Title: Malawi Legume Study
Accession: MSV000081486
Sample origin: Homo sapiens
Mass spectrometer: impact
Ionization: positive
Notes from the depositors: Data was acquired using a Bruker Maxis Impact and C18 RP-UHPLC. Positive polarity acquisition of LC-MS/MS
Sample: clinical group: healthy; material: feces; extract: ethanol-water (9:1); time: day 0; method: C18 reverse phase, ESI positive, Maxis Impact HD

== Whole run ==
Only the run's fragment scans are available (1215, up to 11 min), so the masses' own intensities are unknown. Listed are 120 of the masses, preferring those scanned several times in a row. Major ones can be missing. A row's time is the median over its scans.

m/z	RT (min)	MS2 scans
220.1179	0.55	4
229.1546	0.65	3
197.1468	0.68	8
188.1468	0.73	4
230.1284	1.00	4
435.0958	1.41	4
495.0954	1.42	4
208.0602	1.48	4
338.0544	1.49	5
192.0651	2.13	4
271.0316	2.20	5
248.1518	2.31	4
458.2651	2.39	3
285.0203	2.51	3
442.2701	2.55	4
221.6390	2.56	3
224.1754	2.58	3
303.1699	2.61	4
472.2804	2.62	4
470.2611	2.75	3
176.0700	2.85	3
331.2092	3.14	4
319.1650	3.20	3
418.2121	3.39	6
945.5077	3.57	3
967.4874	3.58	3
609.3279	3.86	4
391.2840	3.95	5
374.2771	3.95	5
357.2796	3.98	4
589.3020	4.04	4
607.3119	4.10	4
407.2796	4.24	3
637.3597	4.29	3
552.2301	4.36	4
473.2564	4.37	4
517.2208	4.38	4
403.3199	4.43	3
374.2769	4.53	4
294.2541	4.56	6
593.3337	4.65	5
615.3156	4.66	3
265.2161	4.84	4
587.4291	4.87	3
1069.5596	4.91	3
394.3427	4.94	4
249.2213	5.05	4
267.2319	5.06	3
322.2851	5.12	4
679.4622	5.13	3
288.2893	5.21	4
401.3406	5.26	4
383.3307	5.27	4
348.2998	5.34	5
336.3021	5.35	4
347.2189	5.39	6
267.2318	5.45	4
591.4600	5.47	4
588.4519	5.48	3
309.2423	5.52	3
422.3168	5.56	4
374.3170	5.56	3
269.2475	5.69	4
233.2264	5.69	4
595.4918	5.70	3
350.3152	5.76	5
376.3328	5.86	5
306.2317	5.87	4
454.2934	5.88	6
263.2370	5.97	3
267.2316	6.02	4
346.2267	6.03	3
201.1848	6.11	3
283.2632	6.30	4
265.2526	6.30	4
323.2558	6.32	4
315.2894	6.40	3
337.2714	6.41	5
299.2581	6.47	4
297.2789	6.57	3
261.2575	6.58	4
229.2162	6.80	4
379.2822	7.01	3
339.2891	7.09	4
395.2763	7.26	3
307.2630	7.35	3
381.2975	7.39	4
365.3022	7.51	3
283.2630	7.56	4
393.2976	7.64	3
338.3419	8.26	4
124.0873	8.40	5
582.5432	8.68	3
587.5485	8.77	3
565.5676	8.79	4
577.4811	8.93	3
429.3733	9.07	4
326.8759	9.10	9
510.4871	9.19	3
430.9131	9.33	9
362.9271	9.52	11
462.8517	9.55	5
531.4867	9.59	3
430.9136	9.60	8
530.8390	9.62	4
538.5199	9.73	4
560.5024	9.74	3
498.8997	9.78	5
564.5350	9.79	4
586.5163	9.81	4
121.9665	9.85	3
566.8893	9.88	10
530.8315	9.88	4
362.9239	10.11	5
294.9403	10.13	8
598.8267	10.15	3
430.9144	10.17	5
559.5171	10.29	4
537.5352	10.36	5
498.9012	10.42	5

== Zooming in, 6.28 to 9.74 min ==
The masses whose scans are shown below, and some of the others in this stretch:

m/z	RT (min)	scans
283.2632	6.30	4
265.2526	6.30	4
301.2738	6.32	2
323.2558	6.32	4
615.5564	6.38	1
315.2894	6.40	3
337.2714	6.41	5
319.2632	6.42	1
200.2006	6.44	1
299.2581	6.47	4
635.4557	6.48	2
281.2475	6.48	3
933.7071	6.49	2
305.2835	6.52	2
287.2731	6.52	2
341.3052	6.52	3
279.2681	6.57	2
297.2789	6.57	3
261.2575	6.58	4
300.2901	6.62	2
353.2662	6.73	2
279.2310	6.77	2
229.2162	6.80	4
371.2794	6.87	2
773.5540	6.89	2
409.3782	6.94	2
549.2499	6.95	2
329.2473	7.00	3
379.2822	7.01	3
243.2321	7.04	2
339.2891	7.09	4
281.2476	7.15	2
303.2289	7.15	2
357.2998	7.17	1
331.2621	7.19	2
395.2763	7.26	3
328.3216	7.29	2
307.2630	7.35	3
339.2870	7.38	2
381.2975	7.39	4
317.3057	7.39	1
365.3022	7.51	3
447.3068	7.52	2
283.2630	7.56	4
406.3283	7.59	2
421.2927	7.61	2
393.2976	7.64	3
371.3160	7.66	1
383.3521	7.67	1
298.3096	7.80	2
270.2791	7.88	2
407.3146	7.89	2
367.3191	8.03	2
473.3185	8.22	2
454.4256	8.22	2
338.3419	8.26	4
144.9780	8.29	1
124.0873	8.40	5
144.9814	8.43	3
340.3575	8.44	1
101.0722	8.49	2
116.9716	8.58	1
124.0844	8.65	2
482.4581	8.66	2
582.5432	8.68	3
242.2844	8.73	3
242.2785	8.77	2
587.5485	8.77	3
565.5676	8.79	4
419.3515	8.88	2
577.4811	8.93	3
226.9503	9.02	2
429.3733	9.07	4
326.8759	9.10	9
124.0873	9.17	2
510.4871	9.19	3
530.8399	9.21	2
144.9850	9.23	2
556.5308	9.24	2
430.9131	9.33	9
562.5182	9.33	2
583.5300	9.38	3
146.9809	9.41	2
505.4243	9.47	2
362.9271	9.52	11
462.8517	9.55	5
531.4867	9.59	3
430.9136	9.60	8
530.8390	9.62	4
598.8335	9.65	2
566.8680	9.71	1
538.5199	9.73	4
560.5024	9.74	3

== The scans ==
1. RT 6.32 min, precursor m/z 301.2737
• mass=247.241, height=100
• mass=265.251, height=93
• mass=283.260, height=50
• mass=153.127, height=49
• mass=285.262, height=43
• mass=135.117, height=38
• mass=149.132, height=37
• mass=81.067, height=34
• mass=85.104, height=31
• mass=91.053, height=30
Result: The ion is C18H37O3+.

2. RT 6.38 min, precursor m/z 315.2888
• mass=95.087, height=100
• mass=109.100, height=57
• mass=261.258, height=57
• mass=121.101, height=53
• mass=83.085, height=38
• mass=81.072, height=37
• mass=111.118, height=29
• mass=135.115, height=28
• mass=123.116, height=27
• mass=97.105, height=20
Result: The ion is C19H39O3+. This ion alone may not settle the call.

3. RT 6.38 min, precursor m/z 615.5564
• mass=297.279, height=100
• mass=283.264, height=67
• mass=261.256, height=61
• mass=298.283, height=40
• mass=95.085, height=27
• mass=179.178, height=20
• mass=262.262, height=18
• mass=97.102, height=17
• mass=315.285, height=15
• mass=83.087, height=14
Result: By mass alone: 95.085 C7H11+.

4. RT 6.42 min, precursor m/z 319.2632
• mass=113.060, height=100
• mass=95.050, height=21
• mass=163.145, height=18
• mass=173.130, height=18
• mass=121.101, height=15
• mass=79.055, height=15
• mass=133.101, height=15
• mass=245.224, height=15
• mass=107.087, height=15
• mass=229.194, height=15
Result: The ion is C21H35O2+.
Assigned peaks:
- 95.050: C6H7O+
- 113.060: C6H9O2+
- 121.101: C9H13+ (C12H22O2 lost)
- 133.101: C10H13+ (C11H22O2 lost)
- 229.194: C17H25+ (C4H10O2 lost)
Possible structures for C21H34O2 [M+H]+ (probability):
- CC(=O)OC1CCC2C3CCC4CCCCC4(C)C3CCC12C, p=0.14
- COC(=O)C1(C)CCCC2(C)C3CCC(C(C)C)=CC3CCC12, p=0.07
- Methasterone, CC1CC2(C)C(CCC3C2CCC2(C)C3CCC2(C)O)CC1=O, p=0.07
- C=C1CCCC2C1(C)CCC(C)C2(C)CCC(C)=CC(=O)OC, p=0.05
- not listed, p=0.67

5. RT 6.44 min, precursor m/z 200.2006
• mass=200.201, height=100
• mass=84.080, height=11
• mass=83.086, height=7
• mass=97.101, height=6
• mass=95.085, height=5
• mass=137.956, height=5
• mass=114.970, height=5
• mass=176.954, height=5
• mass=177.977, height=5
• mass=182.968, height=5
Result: The ion is C12H26NO+.
Assigned peaks:
- 83.086: C6H11+ (C6H15NO lost)
- 84.080: C5H10N+ (C7H16O lost)
- 95.085: C7H11+
- 97.101: C7H13+ (C5H13NO lost)
- 200.201: precursor

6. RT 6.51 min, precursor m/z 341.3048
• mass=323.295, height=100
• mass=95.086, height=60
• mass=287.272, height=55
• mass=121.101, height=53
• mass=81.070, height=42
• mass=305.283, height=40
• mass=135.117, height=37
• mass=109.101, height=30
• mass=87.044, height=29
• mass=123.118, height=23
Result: Likely formula C21H40O3 ([M+H]+, ion C21H41O3+).
Assigned peaks:
- 81.070: C6H9+
- 87.044: C4H7O2+
- 95.086: C7H11+
- 109.101: C8H13+
- 121.101: C9H13+
- 123.118: C9H15+
- 135.117: C10H15+
- 305.283: C21H37O+ (2 H2O lost)
- 323.295: C21H39O2+ (H2O lost)
Possible structures for C21H40O3 [M+H]+ (probability):
- henicosa-12,15-diene-1,2,4-triol, CCCCCC=CCC=CCCCCCCCC(O)CC(O)CO, p=0.27
- henicosa-12,15-diene-1,2,3-triol, CCCCCC=CCC=CCCCCCCCCC(O)C(O)CO, p=0.05
- not listed, p=0.68

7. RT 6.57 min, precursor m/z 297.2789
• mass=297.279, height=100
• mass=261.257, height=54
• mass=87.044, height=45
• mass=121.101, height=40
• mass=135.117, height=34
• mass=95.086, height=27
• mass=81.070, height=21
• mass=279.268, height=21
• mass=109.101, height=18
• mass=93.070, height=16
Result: The ion is C19H37O2+.
Assigned peaks:
- 81.070: C6H9+
- 87.044: C4H7O2+
- 93.070: C7H9+
- 95.086: C7H11+
- 109.101: C8H13+ (C11H24O2 lost)
- 121.101: C9H13+
- 135.117: C10H15+
- 261.257: C19H33+ (2 H2O lost)
- 279.268: C19H35O+ (H2O lost)
- 297.279: precursor

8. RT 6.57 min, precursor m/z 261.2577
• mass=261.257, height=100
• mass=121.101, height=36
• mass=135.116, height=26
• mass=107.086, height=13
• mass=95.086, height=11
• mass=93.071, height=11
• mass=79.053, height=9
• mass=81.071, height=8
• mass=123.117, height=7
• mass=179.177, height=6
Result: The ion is C19H33+. This scan alone may not settle the call.
Assigned peaks:
- 93.071: C7H9+ (C12H24 lost)
- 95.086: C7H11+ (C12H22 lost)
- 107.086: C8H11+ (C11H22 lost)
- 121.101: C9H13+ (C10H20 lost)
- 123.117: C9H15+ (C10H18 lost)
- 135.116: C10H15+ (C9H18 lost)
- 261.257: precursor

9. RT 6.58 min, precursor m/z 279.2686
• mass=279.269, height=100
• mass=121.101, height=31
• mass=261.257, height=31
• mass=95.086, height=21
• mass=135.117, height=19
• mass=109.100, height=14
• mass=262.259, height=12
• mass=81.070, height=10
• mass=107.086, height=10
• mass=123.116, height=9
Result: The ion is C19H35O+.
Assigned peaks:
- 81.070: C6H9+ (C13H26O lost)
- 95.086: C7H11+ (C12H24O lost)
- 107.086: C8H11+ (C11H24O lost)
- 121.101: C9H13+ (C10H22O lost)
- 123.116: C9H15+ (C10H20O lost)
- 135.117: C10H15+ (C9H20O lost)
- 261.257: C19H33+ (H2O lost)
- 279.269: precursor

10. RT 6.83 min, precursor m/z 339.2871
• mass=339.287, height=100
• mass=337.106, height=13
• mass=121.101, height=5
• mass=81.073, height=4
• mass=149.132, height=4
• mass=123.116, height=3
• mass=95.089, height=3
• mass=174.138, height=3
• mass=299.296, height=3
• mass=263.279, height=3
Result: By mass alone: 149.132 C11H17+, 121.101 C9H13+.

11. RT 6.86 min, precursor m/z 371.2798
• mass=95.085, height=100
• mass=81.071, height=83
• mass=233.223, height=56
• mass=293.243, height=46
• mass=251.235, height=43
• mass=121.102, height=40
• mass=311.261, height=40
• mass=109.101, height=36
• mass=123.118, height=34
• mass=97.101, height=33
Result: Tentative composition C21H39O5+. This scan alone may not settle the call.

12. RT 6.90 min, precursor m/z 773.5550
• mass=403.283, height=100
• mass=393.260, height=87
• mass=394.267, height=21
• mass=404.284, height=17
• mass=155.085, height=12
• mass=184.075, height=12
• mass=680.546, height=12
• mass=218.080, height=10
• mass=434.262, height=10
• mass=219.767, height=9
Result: No confident match or formula.

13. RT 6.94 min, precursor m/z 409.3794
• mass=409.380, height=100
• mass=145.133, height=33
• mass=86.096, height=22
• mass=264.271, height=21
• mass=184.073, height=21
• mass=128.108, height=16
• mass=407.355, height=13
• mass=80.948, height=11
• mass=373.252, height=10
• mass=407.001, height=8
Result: By mass alone: 145.133 C7H17N2O+, 86.096 C5H12N+.

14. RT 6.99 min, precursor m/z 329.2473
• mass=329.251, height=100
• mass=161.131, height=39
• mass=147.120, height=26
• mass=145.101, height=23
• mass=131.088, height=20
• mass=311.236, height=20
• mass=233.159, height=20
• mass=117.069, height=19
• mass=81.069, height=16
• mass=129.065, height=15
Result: Precursor loses H2O to 311.236. By mass alone: 145.101 C11H13+, 81.069 C6H9+.

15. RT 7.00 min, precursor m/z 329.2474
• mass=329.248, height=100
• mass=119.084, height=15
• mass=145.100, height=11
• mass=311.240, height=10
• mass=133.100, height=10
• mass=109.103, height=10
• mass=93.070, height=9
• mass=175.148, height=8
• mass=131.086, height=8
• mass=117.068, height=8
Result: The ion is C22H33O2+.

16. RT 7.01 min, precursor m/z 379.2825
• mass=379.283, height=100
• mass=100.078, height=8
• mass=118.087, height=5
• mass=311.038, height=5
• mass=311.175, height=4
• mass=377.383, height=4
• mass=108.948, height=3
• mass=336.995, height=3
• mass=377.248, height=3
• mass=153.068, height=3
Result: Tentative composition C23H39O4+. This scan alone may not settle the call.

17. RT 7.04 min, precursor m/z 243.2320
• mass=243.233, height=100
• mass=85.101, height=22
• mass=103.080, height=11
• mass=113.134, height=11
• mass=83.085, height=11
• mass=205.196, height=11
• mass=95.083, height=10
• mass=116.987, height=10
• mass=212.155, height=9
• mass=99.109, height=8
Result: Likely formula C15H30O2 ([M+H]+, ion C15H31O2+).

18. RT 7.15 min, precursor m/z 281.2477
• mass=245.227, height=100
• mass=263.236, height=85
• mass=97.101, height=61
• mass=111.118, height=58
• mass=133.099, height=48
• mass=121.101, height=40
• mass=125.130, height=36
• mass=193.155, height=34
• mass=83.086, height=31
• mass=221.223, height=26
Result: The ion is C18H33O2+.

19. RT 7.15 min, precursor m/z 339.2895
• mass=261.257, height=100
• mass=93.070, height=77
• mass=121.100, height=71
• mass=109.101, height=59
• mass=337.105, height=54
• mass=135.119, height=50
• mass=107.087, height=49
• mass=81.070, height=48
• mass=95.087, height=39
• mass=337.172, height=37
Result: Tentative composition C21H39O3+. This scan alone may not settle the call.

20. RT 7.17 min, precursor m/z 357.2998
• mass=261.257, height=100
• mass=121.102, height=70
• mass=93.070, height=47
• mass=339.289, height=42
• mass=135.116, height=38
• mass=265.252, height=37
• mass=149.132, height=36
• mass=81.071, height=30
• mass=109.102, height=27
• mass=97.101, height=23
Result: Likely formula C21H40O4 ([M+H]+, ion C21H41O4+).
Assigned peaks:
- 93.070: C7H9+
- 97.101: C7H13+
- 121.102: C9H13+
- 135.116: C10H15+
- 149.132: C11H17+
- 261.257: C19H33+
- 265.252: C18H33O+ (C3H8O3 lost)
- 339.289: C21H39O3+ (H2O lost)

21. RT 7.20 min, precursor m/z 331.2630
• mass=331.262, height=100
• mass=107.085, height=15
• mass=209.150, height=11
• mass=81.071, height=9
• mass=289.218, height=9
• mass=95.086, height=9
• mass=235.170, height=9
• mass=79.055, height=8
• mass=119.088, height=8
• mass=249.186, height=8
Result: Tentatively the lipid FA 22:5 (C22H34O2, [M+H]+).

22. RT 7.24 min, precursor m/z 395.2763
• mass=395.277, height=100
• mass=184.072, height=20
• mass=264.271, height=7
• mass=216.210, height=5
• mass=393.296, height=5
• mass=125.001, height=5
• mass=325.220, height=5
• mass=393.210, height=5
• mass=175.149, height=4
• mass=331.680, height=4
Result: No annotation.

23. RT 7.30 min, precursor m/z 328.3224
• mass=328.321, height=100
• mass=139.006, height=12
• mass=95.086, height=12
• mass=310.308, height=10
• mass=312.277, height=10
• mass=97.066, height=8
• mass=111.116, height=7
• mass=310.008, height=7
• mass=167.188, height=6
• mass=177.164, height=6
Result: The ion is C20H42NO2+. This scan alone may not settle the call.

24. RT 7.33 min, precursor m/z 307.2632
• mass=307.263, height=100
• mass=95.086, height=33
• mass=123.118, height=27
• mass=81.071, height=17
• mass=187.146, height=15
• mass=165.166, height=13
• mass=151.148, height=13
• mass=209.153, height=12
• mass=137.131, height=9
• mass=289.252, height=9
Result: The ion is C20H35O2+. This scan alone may not settle the call.

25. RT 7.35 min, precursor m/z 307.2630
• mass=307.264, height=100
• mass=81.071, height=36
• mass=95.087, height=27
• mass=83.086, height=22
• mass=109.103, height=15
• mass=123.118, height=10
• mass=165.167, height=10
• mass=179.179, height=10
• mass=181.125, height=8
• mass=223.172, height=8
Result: The ion is C20H35O2+.

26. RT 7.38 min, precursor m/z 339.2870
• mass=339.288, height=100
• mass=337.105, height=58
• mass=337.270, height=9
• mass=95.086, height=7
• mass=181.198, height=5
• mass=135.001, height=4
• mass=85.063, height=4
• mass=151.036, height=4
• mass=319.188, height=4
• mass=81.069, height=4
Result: Unassigned.

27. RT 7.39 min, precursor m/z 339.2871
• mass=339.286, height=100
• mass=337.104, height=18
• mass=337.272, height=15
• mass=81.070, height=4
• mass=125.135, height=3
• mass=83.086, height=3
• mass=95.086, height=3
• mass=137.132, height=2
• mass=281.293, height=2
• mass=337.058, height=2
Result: The ion is C19H40NaO3+. This ion alone may not settle the call.

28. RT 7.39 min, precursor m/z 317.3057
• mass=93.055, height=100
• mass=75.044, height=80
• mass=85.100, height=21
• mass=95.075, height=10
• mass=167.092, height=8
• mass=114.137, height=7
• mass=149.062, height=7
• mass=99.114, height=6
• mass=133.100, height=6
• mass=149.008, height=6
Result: Lipid MG O-16:0 (C19H40O3, [M+H]+); chains and positions are not fixed.
Assigned peaks:
- 75.044: C3H7O2+
- 85.100: C6H13+
- 93.055: C3H9O3+

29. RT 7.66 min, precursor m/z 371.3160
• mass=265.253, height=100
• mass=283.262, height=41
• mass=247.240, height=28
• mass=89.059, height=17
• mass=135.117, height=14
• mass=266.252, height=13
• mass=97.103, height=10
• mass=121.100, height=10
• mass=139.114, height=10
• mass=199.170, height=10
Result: The ion is C22H43O4+.
Assigned peaks:
- 121.100: C9H13+
- 135.117: C10H15+
- 199.170: C12H23O2+ (C10H20O2 lost)
- 265.253: C18H33O+ (C4H10O3 lost)

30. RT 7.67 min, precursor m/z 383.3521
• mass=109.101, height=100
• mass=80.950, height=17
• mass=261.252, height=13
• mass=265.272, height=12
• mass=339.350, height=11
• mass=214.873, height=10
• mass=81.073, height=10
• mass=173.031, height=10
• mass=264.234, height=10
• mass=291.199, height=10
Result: The ion is C24H47O3+.
Assigned peaks:
- 109.101: C8H13+

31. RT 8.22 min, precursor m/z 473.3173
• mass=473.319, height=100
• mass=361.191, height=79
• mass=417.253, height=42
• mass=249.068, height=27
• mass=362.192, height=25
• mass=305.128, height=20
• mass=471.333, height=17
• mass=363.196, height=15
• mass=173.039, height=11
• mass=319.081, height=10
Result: Tentative composition C29H46O3P+. This scan alone may not settle the call.

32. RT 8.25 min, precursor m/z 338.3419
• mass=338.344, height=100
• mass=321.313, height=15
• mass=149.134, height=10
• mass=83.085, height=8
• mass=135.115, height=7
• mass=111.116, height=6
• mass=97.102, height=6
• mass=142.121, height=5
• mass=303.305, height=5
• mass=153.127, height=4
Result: The ion is C22H44NO+. This scan alone may not settle the call.

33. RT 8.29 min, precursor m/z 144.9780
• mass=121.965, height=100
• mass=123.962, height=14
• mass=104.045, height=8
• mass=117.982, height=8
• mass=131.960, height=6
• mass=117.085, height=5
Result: Reads as inorganic or metal-containing ion.

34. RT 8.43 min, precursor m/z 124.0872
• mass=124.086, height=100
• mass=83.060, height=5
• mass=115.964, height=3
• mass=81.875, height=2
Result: The ion is C6H10N3+. This scan alone may not settle the call.
Assigned peaks:
- 83.060: C4H7N2+ (C2H3N lost)
- 124.086: precursor

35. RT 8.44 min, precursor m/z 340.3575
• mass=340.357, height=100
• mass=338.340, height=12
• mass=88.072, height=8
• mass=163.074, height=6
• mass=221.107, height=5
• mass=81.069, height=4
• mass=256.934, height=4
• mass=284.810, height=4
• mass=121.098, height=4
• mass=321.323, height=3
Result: Tentative composition C22H46NO+. This scan alone may not settle the call.

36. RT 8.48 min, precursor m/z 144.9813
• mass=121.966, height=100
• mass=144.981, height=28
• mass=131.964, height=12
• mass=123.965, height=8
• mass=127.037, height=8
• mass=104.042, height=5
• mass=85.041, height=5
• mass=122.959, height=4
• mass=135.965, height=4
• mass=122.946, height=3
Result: Reads as inorganic or metal-containing ion.

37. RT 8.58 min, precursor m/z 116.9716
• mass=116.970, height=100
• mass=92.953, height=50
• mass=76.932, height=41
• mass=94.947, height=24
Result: Reads as inorganic or metal-containing ion.

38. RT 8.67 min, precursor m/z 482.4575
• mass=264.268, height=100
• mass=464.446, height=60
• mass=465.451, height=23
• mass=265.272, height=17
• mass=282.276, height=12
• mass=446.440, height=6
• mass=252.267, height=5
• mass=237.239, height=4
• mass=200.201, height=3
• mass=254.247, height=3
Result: Tentatively the lipid Cer 30:1;O2 (C30H59NO3, [M+H]+).
Assigned peaks:
- 264.268: C18H34N+
- 464.446: C30H58NO2+ (H2O lost)

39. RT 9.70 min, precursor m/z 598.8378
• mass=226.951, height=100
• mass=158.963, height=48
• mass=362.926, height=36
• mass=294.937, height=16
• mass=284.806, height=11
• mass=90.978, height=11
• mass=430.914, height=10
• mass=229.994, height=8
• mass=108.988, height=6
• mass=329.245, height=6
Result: Reads as inorganic or metal-containing ion.

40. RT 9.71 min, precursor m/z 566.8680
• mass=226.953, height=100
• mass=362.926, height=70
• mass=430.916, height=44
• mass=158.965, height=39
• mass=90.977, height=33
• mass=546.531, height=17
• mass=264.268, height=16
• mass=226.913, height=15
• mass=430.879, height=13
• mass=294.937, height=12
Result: Reads as inorganic or metal-containing ion.

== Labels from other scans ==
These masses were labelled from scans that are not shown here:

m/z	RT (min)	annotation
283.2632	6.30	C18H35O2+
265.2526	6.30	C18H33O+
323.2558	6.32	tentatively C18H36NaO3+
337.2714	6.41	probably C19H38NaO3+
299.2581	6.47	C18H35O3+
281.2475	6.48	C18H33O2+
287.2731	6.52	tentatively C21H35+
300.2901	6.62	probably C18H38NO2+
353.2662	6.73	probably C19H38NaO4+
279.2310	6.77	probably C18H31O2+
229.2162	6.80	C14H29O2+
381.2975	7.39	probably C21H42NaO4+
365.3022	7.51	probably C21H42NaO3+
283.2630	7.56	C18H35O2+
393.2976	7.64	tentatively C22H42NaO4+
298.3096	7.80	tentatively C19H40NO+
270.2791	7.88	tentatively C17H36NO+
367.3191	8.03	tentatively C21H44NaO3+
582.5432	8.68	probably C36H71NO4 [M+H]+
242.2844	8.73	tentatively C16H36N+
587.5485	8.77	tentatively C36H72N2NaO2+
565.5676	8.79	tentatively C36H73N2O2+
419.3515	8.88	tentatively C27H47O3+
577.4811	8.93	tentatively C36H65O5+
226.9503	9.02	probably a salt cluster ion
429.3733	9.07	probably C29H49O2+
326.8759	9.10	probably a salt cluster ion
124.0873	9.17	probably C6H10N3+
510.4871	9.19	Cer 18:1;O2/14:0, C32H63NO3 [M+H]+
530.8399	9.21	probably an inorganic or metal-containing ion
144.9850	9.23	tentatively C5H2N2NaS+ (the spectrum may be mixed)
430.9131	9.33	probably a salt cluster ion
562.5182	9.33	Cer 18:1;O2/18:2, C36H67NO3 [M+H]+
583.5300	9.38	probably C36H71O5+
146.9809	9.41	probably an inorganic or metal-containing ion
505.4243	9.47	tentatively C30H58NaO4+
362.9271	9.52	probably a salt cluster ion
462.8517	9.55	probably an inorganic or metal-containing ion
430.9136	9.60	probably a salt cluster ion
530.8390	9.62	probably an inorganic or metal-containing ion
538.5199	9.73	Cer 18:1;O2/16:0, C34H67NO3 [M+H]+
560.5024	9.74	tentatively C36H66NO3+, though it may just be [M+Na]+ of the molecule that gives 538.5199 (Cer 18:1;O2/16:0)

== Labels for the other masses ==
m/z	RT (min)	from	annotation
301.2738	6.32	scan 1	probably C18H37O3+
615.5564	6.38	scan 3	unknown
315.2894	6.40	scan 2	probably C19H39O3+
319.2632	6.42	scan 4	C21H35O2+
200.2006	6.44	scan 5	C12H26NO+
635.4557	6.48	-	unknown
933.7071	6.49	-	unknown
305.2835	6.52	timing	probably [M+H-2H2O]+ of the molecule that gives 341.3052 (C21H40O3)
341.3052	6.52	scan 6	probably C21H40O3 [M+H]+
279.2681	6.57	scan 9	C19H35O+
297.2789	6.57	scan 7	C19H37O2+
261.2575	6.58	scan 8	probably C19H33+
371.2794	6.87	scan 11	tentatively C21H39O5+
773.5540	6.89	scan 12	unknown
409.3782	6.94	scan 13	unknown
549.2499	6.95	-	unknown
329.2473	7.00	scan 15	probably C22H33O2+
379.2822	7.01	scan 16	tentatively C23H39O4+
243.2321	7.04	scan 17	probably C15H30O2 [M+H]+
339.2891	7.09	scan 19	tentatively C21H39O3+
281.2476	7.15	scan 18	probably C18H33O2+
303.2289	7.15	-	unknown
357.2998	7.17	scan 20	probably C21H40O4 [M+H]+
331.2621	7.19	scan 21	tentatively FA 22:5, C22H34O2 [M+H]+
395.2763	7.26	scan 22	unknown
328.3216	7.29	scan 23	probably C20H42NO2+
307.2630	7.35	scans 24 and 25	probably C20H35O2+
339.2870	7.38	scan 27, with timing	probably [M+Na]+ of the molecule that gives 317.3057 (MG O-16:0)
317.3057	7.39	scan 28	MG O-16:0, C19H40O3 [M+H]+
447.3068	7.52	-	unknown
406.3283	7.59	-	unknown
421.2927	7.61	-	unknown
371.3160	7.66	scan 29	C22H43O4+
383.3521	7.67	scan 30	C24H47O3+
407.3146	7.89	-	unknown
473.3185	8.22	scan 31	tentatively C29H46O3P+
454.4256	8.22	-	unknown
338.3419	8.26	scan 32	probably C22H44NO+
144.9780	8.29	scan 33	probably an inorganic or metal-containing ion
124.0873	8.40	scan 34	probably C6H10N3+
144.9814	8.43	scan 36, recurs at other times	probably an inorganic or metal-containing ion (perhaps background, or a peak's tail)
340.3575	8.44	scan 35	tentatively C22H46NO+
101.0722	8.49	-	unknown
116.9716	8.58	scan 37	probably an inorganic or metal-containing ion
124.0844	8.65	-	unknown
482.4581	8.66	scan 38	tentatively Cer 30:1;O2, C30H59NO3 [M+H]+
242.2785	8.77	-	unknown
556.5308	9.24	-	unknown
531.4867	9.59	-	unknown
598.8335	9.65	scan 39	probably an inorganic or metal-containing ion
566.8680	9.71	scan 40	probably an inorganic or metal-containing ion

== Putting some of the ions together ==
- At 6.52 min, 2 masses probably come from one molecule, C21H40O3: 341.3052 [M+H]+ and 305.2835 [M+H-2H2O]+.
- At 7.39 min, 2 masses probably come from one molecule, MG O-16:0 (C19H40O3): 317.3057 [M+H]+ and 339.2870 [M+Na]+.